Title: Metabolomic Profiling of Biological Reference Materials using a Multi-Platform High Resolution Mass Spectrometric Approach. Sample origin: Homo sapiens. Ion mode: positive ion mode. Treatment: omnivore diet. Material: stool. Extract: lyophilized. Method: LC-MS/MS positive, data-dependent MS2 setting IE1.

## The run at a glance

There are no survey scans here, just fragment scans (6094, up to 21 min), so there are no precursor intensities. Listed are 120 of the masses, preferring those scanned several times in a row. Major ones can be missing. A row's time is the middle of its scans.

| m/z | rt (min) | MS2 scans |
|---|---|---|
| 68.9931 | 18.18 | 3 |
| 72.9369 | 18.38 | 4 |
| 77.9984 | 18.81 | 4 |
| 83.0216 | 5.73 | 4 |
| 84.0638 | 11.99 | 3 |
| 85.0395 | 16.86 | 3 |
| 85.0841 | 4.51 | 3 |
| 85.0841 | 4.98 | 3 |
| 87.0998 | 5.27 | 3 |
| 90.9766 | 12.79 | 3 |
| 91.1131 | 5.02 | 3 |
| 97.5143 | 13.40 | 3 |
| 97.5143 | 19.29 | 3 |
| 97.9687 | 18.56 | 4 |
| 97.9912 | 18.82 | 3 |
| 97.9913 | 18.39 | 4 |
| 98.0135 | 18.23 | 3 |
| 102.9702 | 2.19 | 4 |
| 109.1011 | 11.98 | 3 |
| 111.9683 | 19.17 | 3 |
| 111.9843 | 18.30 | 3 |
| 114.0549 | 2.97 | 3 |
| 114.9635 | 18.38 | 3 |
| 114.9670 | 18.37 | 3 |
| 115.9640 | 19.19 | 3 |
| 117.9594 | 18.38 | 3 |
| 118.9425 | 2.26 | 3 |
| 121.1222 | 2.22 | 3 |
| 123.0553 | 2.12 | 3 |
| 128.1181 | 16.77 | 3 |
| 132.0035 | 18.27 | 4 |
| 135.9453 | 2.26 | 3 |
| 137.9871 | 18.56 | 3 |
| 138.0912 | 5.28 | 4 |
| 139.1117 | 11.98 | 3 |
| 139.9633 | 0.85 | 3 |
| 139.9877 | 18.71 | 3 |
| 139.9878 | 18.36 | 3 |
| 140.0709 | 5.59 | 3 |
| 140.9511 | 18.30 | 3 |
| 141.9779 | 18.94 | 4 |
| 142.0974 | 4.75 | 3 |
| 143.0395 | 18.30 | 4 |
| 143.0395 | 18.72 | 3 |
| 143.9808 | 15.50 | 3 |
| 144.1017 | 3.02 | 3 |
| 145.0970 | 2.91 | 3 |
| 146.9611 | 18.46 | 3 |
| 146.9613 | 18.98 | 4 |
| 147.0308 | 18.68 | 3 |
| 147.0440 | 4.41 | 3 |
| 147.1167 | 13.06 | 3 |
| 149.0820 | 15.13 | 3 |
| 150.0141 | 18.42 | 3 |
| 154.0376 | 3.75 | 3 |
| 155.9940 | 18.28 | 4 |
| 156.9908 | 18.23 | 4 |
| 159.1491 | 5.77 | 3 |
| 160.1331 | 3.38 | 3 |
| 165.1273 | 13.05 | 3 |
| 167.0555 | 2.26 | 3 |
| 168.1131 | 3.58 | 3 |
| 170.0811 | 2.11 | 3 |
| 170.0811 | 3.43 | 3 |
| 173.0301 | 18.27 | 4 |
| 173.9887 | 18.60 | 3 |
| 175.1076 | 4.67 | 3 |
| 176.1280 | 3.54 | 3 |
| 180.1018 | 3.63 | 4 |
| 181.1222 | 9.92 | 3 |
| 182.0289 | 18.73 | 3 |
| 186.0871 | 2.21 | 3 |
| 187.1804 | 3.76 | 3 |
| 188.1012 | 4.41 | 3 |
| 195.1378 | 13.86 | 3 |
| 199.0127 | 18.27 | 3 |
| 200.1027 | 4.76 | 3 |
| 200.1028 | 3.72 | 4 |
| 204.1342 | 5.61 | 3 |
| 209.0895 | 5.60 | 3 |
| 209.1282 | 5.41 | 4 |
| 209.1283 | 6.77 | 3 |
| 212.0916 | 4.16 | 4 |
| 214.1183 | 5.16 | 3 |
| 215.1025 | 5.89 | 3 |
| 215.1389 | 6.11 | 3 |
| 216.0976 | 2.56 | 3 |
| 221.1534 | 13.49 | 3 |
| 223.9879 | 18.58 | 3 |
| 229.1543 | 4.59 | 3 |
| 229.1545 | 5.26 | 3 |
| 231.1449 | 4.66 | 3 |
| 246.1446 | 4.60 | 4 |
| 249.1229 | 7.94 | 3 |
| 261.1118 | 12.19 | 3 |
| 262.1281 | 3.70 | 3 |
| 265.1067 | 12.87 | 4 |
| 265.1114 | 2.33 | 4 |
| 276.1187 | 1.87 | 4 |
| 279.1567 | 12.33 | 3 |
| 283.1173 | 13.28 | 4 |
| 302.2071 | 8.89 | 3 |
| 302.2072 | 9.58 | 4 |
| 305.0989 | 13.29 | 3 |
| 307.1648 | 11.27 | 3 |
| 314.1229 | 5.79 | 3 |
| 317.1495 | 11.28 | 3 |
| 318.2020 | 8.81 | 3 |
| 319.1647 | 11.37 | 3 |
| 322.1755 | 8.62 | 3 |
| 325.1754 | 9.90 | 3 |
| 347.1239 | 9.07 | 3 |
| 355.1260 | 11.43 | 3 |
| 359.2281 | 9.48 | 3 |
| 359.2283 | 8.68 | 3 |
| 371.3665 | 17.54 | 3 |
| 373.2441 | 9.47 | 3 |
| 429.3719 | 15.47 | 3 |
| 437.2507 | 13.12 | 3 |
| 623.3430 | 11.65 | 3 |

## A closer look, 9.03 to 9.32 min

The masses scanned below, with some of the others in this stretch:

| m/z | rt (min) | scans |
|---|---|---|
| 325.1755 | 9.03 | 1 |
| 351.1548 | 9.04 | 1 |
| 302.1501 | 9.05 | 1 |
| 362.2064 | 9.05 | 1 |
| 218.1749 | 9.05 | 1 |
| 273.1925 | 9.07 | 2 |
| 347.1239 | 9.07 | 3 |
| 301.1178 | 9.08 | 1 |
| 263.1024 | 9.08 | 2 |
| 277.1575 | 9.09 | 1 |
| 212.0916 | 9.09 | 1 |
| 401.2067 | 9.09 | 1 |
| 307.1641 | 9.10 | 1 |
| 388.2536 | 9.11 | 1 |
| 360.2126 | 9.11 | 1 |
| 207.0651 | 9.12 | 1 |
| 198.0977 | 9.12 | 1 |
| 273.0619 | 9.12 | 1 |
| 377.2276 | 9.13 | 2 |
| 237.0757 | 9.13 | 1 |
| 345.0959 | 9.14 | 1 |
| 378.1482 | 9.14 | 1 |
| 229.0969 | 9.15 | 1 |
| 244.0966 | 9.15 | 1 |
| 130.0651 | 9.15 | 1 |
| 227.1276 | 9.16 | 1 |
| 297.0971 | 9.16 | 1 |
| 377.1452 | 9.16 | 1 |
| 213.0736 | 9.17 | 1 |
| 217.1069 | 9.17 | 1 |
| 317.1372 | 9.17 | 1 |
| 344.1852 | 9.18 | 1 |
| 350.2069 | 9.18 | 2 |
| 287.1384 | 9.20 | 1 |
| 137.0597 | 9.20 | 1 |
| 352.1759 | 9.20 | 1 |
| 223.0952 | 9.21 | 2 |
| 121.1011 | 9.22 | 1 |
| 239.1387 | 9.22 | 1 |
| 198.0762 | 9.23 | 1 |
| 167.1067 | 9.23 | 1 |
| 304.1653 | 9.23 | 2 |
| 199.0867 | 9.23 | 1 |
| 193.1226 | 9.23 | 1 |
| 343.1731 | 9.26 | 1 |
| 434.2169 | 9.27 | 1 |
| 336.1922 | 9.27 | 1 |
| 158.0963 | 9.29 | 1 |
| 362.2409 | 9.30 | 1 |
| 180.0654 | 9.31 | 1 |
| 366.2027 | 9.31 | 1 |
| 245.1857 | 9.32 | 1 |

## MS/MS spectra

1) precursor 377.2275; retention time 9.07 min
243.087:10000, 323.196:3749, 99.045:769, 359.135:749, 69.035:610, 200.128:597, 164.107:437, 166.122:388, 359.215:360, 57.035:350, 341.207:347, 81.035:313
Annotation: Best ion formula, uncertain: C17H33N2O7+. A better scan would help confirm this.

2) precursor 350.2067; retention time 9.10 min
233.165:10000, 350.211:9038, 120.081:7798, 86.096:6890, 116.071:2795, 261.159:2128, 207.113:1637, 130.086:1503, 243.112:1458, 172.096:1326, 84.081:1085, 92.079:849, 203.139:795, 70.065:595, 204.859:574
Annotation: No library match. Candidate ion formulas, none certain: C18H28N3O4+ 0.70. Top candidate: [M+H]+ of C18H27N3O4. Under C18H28N3O4+: fragment formulas: 261.159 C15H21N2O2+, 233.165 C14H21N2O+, 207.113 C11H15N2O2+, 203.139 C9H19N2O3+, 172.096 C8H14NO3+, 130.086 C6H12NO2+, 120.081 C8H10N+, 116.071 C5H10NO2+, 86.096 C5H12N+, 84.081 C5H10N+, 70.065 C4H8N+.

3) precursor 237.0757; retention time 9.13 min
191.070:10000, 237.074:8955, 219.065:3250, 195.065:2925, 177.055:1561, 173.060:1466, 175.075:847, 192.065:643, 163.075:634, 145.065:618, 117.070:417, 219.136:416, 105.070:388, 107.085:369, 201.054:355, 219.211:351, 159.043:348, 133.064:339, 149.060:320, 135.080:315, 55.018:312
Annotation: Ion formula C12H13O5+; adduct and structure open.
Peaks: 117.070: C9H9+ (loss of C3H4O5); 145.065: C10H9O+ (loss of C2H4O4); 163.075: C10H11O2+ (loss of C2H2O3); 173.060: C11H9O2+ (loss of CH2O2 + H2O); 175.075: C11H11O2+ (loss of CH2O3); 177.055: C10H9O3+ (loss of C2H4O2); 191.070: C11H11O3+ (loss of CH2O2); 195.065: C10H11O4+ (loss of C2H2O); 219.065: C12H11O4+ (loss of H2O); 237.074: precursor

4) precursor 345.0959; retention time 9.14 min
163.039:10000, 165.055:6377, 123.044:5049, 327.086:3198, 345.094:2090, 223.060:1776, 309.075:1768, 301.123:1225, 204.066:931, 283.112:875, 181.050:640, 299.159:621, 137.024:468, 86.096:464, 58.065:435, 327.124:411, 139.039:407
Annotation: Ion formula C18H17O7+; adduct and structure open.
Peaks: 123.044: C7H7O2+; 137.024: C7H5O3+; 139.039: C7H7O3+; 163.039: C9H7O3+ (loss of C9H10O4); 165.055: C9H9O3+ (loss of C9H8O4); 181.050: C9H9O4+ (loss of C9H8O3); 223.060: C11H11O5+ (loss of C7H6O2); 309.075: C18H13O5+ (loss of 2 H2O); 327.086: C18H15O6+ (loss of H2O); 345.094: precursor

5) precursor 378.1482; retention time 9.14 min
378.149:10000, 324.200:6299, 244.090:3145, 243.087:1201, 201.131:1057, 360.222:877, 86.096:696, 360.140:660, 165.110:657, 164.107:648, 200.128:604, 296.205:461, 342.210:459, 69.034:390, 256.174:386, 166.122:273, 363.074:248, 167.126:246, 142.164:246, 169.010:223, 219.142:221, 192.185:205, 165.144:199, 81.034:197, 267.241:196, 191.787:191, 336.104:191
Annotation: Best ion formula, uncertain: C17H21N4O6+. What was isolated is the M+1 isotope of that ion.

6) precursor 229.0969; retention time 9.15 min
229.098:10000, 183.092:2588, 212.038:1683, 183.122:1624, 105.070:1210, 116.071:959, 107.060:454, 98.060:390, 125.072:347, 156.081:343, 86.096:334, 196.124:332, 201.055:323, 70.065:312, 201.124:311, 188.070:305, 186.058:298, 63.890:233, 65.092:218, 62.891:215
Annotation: Best ion formula, uncertain: C13H13N2O2+.
Peaks: 70.065: C4H8N+ (loss of C9H5NO2); 98.060: C5H8NO+ (loss of C8H5NO); 105.070: C8H9+ (loss of C5H4N2O2); 107.060: C6H7N2+ (loss of C7H6O2); 125.072: C6H9N2O+ (loss of C7H4O); 156.081: C11H10N+ (loss of C2H3NO2); 183.092: C12H11N2+ (loss of CH2O2); 188.070: C11H10NO2+ (loss of C2H3N); 229.098: precursor

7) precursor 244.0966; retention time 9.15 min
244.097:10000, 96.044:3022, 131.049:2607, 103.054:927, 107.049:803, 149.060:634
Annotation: Ion formula C14H14NO3+; adduct and structure open.
Peaks: 96.044: C5H6NO+ (loss of C9H8O2); 103.054: C8H7+ (loss of C6H7NO3); 107.049: C7H7O+ (loss of C7H7NO2); 131.049: C9H7O+ (loss of C5H7NO2); 149.060: C9H9O2+ (loss of C5H5NO); 244.097: precursor

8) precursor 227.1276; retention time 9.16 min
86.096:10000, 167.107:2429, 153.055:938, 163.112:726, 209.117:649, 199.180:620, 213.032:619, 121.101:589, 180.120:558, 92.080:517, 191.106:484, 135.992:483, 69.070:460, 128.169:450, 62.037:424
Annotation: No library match. No confident formula. Precursor loses C2H4O2 to 167.107. Low-mass fragments fit 167.107 C10H15O2+, 163.112 C11H15O+, 153.055 C8H9O3+, 121.101 C9H13+, 86.096 C5H12N+. Commonly read as 86.096 (leucine or isoleucine immonium), though other structures fit.

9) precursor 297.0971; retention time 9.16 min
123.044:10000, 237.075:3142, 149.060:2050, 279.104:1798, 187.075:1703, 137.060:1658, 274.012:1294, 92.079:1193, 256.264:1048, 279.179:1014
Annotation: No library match. Candidate ion formulas, none certain: C14H17O7+ 0.59. Top candidate: [M+H]+ of C14H16O7. Under C14H17O7+: assigned ions: 237.075 C12H13O5+, 187.075 C12H11O2+, 149.060 C9H9O2+, 137.060 C8H9O2+, 123.044 C7H7O2+. Precursor loses C2H4O2 to 237.075.

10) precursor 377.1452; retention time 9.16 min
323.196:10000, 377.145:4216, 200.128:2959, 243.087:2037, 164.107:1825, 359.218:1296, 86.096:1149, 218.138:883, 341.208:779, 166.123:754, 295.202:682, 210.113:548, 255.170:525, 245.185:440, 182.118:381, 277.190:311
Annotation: Best ion formula, uncertain: C17H21N4O6+.

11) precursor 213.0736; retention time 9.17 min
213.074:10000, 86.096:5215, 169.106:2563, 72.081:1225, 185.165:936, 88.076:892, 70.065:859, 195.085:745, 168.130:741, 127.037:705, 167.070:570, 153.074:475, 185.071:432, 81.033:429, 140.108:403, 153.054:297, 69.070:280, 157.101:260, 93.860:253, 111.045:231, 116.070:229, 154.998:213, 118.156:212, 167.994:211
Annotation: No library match. No confident formula. Low-mass fragments fit 81.033 C5H5O+, 70.065 C4H8N+, 69.070 C5H9+. Commonly read as 70.065 (proline immonium), though other structures fit.

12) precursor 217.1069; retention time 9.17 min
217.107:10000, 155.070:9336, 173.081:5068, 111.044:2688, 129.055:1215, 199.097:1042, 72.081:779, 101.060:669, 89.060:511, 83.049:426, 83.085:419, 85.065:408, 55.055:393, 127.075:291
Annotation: Ion formula C10H17O5+; adduct and structure open.
Peaks: 55.055: C4H7+ (loss of C6H10O5); 83.049: C5H7O+ (loss of C5H10O4); 83.085: C6H11+ (loss of C4H6O5); 85.065: C5H9O+ (loss of C5H8O4); 89.060: C4H9O2+ (loss of C6H8O3); 101.060: C5H9O2+ (loss of C5H8O3); 111.044: C6H7O2+ (loss of C4H10O3); 129.055: C6H9O3+ (loss of C4H8O2); 155.070: C8H11O3+ (loss of C2H6O2); 173.081: C8H13O4+ (loss of C2H4O); 199.097: C10H15O4+ (loss of H2O); 217.107: precursor

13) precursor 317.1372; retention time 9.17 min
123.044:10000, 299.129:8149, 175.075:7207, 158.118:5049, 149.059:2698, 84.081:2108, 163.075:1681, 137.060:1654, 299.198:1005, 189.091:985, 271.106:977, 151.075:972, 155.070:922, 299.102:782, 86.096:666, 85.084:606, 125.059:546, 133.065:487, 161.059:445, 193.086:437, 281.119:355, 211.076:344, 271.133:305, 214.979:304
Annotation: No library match. No confident formula. Low-mass fragments fit 158.118 C8H16NO2+, 155.070 C8H11O3+, 151.075 C9H11O2+, 137.060 C8H9O2+, 125.059 C7H9O2+, 123.044 C7H7O2+, 86.096 C5H12N+, 84.081 C5H10N+. Commonly read as 84.081 (lysine or pipecolate immonium), though other structures fit.

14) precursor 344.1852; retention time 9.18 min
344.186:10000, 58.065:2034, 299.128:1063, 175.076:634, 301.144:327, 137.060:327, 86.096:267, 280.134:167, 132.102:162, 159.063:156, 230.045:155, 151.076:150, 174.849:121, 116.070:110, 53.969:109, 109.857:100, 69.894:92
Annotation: Ion formula C20H26NO4+; adduct and structure open. Likely class: Isoquinolines and derivatives.
Peaks: 58.065: C3H8N+; 86.096: C5H12N+; 116.070: C5H10NO2+; 132.102: C6H14NO2+; 137.060: C8H9O2+; 151.076: C9H11O2+ (loss of C11H15NO2); 175.076: C11H11O2+ (loss of C9H15NO2); 230.045: C12H8NO4+ (loss of C8H18); 299.128: C18H19O4+ (loss of C2H7N); 301.144: C18H21O4+ (loss of C2H5N); 344.186: precursor

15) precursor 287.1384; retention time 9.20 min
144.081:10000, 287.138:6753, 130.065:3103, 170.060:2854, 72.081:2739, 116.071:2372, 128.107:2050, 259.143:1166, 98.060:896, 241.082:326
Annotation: Ion formula C16H19N2O3+; adduct and structure open. Likely class: Carboxylic acids and derivatives.
Peaks: 72.081: C4H10N+; 98.060: C5H8NO+ (loss of C11H11NO2); 116.071: C5H10NO2+ (loss of C11H9NO); 128.107: C7H14NO+ (loss of C9H5NO2); 130.065: C9H8N+ (loss of C7H11NO3); 144.081: C10H10N+ (loss of C6H9NO3); 170.060: C11H8NO+ (loss of C5H11NO2); 259.143: C15H19N2O2+ (loss of CO); 287.138: precursor

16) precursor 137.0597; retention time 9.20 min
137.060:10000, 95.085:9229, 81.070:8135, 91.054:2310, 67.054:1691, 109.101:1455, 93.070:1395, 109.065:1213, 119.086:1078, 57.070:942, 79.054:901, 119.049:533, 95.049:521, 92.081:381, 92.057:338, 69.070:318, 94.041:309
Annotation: Ion formula C8H9O2+; adduct and structure open.
Peaks: 67.054: C5H7+ (loss of C3H2O2); 79.054: C6H7+ (loss of C2H2O2); 81.070: C6H9+ (loss of C2O2); 91.054: C7H7+ (loss of CH2O2); 93.070: C7H9+ (loss of CO2); 95.049: C6H7O+ (loss of C2H2O); 109.065: C7H9O+ (loss of CO); 119.049: C8H7O+ (loss of H2O); 137.060: precursor

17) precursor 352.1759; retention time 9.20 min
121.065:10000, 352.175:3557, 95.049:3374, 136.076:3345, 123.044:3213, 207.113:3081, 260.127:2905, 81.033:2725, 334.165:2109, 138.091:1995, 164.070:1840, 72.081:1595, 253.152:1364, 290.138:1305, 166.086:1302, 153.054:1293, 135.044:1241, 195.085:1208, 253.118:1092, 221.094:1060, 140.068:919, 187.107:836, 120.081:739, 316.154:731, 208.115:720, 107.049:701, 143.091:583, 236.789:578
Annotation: Best ion formula, uncertain: C18H26NO6+.
Peaks: 72.081: C4H10N+; 81.033: C5H5O+; 95.049: C6H7O+; 107.049: C7H7O+; 120.081: C8H10N+; 121.065: C8H9O+; 123.044: C7H7O2+; 135.044: C8H7O2+; 136.076: C8H10NO+; 138.091: C8H12NO+; 153.054: C8H9O3+ (loss of C10H17NO3); 164.070: C9H10NO2+ (loss of C9H16O4); 166.086: C9H12NO2+ (loss of C9H14O4); 290.138: C16H20NO4+ (loss of C2H6O2); 316.154: C18H22NO4+ (loss of 2 H2O); 334.165: C18H24NO5+ (loss of H2O); 352.175: precursor

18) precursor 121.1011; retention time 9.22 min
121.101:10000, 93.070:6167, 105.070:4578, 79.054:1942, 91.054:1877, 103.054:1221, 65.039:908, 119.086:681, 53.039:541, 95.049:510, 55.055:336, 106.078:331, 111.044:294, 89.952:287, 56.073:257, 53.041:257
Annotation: Ion formula C9H13+; adduct and structure open.
Peaks: 53.039: C4H5+ (loss of C5H8); 55.055: C4H7+ (loss of C5H6); 65.039: C5H5+ (loss of C4H8); 79.054: C6H7+ (loss of C3H6); 91.054: C7H7+ (loss of C2H6); 93.070: C7H9+ (loss of C2H4); 105.070: C8H9+ (loss of CH4); 121.101: precursor

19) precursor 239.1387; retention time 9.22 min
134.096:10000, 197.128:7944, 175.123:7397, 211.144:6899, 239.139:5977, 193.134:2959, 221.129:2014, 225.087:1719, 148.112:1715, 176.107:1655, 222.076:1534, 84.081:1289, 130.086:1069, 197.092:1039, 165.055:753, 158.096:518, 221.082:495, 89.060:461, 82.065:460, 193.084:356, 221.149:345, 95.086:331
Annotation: Ion C12H19N2O3+, likely [M+H]+ of C12H18N2O3; structure open. Likely class: Carboxylic acids and derivatives.
Candidates for C12H18N2O3 [M+H]+, with the chance of each: CC(=O)NC(CCCCn1cccc1)C(=O)O (in silico): 0.13; CC(=O)c1cccn1CCCCC(N)C(=O)O (in silico): 0.06; not listed: 0.81
Peaks: 82.065: C5H8N+ (loss of C7H11NO3); 84.081: C5H10N+ (loss of C7H9NO3); 130.086: C6H12NO2+ (loss of C6H7NO); 134.096: C9H12N+ (loss of C3H7NO3); 148.112: C10H14N+ (loss of C2H5NO3); 158.096: C11H12N+; 165.055: C9H9O3+ (loss of C3H10N2); 175.123: C11H15N2+ (loss of CH2O2 + H2O); 176.107: C11H14NO+ (loss of CH5NO2); 193.134: C11H17N2O+ (loss of CH2O2); 197.092: C9H13N2O3+ (loss of C3H6); 197.128: C10H17N2O2+ (loss of C2H2O); 211.144: C11H19N2O2+ (loss of CO); 239.139: precursor

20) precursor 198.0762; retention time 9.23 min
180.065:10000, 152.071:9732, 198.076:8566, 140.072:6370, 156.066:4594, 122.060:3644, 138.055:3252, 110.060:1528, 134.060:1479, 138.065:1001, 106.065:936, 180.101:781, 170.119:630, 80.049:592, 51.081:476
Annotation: Ion formula C9H12NO4+; adduct and structure open. A better scan would help confirm this.
Peaks: 80.049: C5H6N+ (loss of C4H6O4); 106.065: C7H8N+ (loss of C2H4O4); 110.060: C6H8NO+ (loss of C3H4O3); 122.060: C7H8NO+ (loss of C2H4O3); 134.060: C8H8NO+ (loss of CH2O2 + H2O); 138.055: C7H8NO2+ (loss of C2H4O2); 152.071: C8H10NO2+ (loss of CH2O2); 156.066: C7H10NO3+ (loss of C2H2O); 180.065: C9H10NO3+ (loss of H2O); 198.076: precursor

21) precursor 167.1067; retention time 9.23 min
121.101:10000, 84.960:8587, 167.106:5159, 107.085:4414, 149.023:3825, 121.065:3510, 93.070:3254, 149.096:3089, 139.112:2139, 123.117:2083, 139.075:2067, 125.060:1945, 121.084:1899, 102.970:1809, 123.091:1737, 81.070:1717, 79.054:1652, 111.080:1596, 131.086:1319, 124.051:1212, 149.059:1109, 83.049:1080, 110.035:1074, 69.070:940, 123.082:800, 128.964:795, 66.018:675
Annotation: Ion formula C10H15O2+; adduct and structure open.
Peaks: 69.070: C5H9+ (loss of C5H6O2); 79.054: C6H7+ (loss of C4H8O2); 81.070: C6H9+ (loss of C4H6O2); 83.049: C5H7O+ (loss of C5H8O); 93.070: C7H9+ (loss of C3H6O2); 107.085: C8H11+ (loss of C2H4O2); 111.080: C7H11O+ (loss of C3H4O); 121.065: C8H9O+ (loss of C2H6O); 121.101: C9H13+ (loss of CH2O2); 123.117: C9H15+ (loss of CO2); 125.060: C7H9O2+ (loss of C3H6); 131.086: C10H11+ (loss of 2 H2O); 139.075: C8H11O2+ (loss of C2H4); 139.112: C9H15O+ (loss of CO); 149.096: C10H13O+ (loss of H2O); 167.106: precursor

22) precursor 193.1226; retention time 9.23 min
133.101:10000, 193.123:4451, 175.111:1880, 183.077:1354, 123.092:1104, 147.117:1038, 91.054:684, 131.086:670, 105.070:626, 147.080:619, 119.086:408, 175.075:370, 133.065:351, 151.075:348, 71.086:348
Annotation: Ion formula C12H17O2+; adduct and structure open.
Peaks: 91.054: C7H7+ (loss of C5H10O2); 105.070: C8H9+ (loss of C4H8O2); 119.086: C9H11+ (loss of C3H6O2); 131.086: C10H11+ (loss of C2H6O2); 133.101: C10H13+ (loss of C2H4O2); 147.080: C10H11O+ (loss of C2H6O); 147.117: C11H15+ (loss of CH2O2); 175.111: C12H15O+ (loss of H2O); 193.123: precursor

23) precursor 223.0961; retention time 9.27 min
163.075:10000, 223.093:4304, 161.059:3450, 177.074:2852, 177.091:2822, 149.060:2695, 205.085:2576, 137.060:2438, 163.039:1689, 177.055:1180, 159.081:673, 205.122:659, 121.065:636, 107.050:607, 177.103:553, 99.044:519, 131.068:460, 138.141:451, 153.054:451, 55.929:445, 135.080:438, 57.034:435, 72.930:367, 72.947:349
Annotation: Ion C12H15O4+, likely [M+H]+ of C12H14O4; structure open.
Peaks: 57.034: C3H5O+ (loss of C9H10O3); 99.044: C5H7O2+ (loss of C7H8O2); 107.050: C7H7O+ (loss of C5H8O3); 121.065: C8H9O+ (loss of C4H6O3); 135.080: C9H11O+ (loss of C3H4O3); 137.060: C8H9O2+ (loss of C4H6O2); 149.060: C9H9O2+ (loss of C3H6O2); 153.054: C8H9O3+ (loss of C4H6O); 159.081: C11H11O+ (loss of CH2O2 + H2O); 161.059: C10H9O2+ (loss of C2H6O2); 163.039: C9H7O3+ (loss of C3H8O); 163.075: C10H11O2+ (loss of C2H4O2); 177.055: C10H9O3+ (loss of C2H6O); 177.091: C11H13O2+ (loss of CH2O2); 205.085: C12H13O3+ (loss of H2O)

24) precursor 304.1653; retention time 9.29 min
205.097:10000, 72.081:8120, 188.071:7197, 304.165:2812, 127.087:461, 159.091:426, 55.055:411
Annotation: Formula C16H21N3O3, ion [M+H]+. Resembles Val-trp (c12ccccc1c(CC(NC(=O)C(N)C(C)C)C(=O)O)c[nH]2) but not peak for peak; possibly an isomer.
Peaks: 55.055: C4H7+; 72.081: C4H10N+; 127.087: C6H11N2O+ (loss of C10H11NO2); 159.091: C10H11N2+ (loss of C6H11NO3); 188.071: C11H10NO2+ (loss of C5H12N2O); 205.097: C11H13N2O2+ (loss of C5H9NO); 304.165: precursor

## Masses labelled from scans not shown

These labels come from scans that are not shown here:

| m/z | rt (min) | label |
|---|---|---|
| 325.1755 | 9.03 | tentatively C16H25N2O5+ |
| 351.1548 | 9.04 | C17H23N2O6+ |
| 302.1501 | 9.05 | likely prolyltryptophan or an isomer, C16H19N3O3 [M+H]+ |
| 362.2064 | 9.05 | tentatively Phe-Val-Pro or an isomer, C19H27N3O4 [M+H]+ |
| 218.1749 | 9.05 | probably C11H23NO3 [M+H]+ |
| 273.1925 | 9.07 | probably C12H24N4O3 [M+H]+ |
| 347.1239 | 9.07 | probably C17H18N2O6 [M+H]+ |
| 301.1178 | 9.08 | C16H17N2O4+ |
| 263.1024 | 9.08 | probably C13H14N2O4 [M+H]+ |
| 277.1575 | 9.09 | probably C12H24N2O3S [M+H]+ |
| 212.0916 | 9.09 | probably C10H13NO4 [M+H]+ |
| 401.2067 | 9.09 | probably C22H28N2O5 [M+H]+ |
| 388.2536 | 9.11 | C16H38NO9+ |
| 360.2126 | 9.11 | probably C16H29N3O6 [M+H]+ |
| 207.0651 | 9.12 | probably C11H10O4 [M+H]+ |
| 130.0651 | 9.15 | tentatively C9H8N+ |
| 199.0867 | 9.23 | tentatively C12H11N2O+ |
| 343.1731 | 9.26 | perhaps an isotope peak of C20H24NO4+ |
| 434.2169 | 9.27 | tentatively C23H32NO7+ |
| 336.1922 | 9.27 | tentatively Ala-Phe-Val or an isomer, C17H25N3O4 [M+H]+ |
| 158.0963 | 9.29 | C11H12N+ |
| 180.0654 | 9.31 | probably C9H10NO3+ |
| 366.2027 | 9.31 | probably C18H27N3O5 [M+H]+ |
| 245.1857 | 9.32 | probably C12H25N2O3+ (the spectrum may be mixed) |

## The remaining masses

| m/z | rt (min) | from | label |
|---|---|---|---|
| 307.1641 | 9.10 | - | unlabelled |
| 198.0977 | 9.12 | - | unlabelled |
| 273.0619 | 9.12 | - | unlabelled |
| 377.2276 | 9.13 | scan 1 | tentatively C17H33N2O7+ |
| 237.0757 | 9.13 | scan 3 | C12H13O5+ |
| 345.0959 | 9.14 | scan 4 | C18H17O7+ |
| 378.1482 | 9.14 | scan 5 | perhaps an isotope peak of C17H21N4O6+ |
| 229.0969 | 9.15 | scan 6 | tentatively C13H13N2O2+ |
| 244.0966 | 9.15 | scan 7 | C14H14NO3+ |
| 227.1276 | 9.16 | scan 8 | unlabelled |
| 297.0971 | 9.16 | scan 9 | unlabelled |
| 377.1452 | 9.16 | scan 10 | tentatively C17H21N4O6+ |
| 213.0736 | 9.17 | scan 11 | unlabelled |
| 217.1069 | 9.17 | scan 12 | C10H17O5+ |
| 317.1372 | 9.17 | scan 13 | unlabelled |
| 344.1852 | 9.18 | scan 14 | C20H26NO4+ |
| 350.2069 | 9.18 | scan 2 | unlabelled |
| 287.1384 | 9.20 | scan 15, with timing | probably [M+H-NH3]+ of the molecule that gives 304.1653 (tentatively Val-trp or an isomer) |
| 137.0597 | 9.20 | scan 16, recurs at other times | C8H9O2+ (perhaps background, or a peak's tail) |
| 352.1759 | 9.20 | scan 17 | tentatively C18H26NO6+ |
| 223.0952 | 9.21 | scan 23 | probably C12H14O4 [M+H]+ |
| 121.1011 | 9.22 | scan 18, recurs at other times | C9H13+ (perhaps background, or a peak's tail) |
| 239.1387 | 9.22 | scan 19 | probably C12H18N2O3 [M+H]+ |
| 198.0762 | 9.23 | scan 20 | probably C9H12NO4+ |
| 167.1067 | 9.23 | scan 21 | C10H15O2+ |
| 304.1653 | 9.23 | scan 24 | tentatively Val-trp or an isomer, C16H21N3O3 [M+H]+ |
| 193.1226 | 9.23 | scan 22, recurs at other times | C12H17O2+ (perhaps background, or a peak's tail) |
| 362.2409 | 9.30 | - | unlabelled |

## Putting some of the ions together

- At 9.23 min, 2 masses probably come from one molecule, tentatively Val-trp or an isomer (C16H21N3O3): 304.1653 [M+H]+ and 287.1384 [M+H-NH3]+.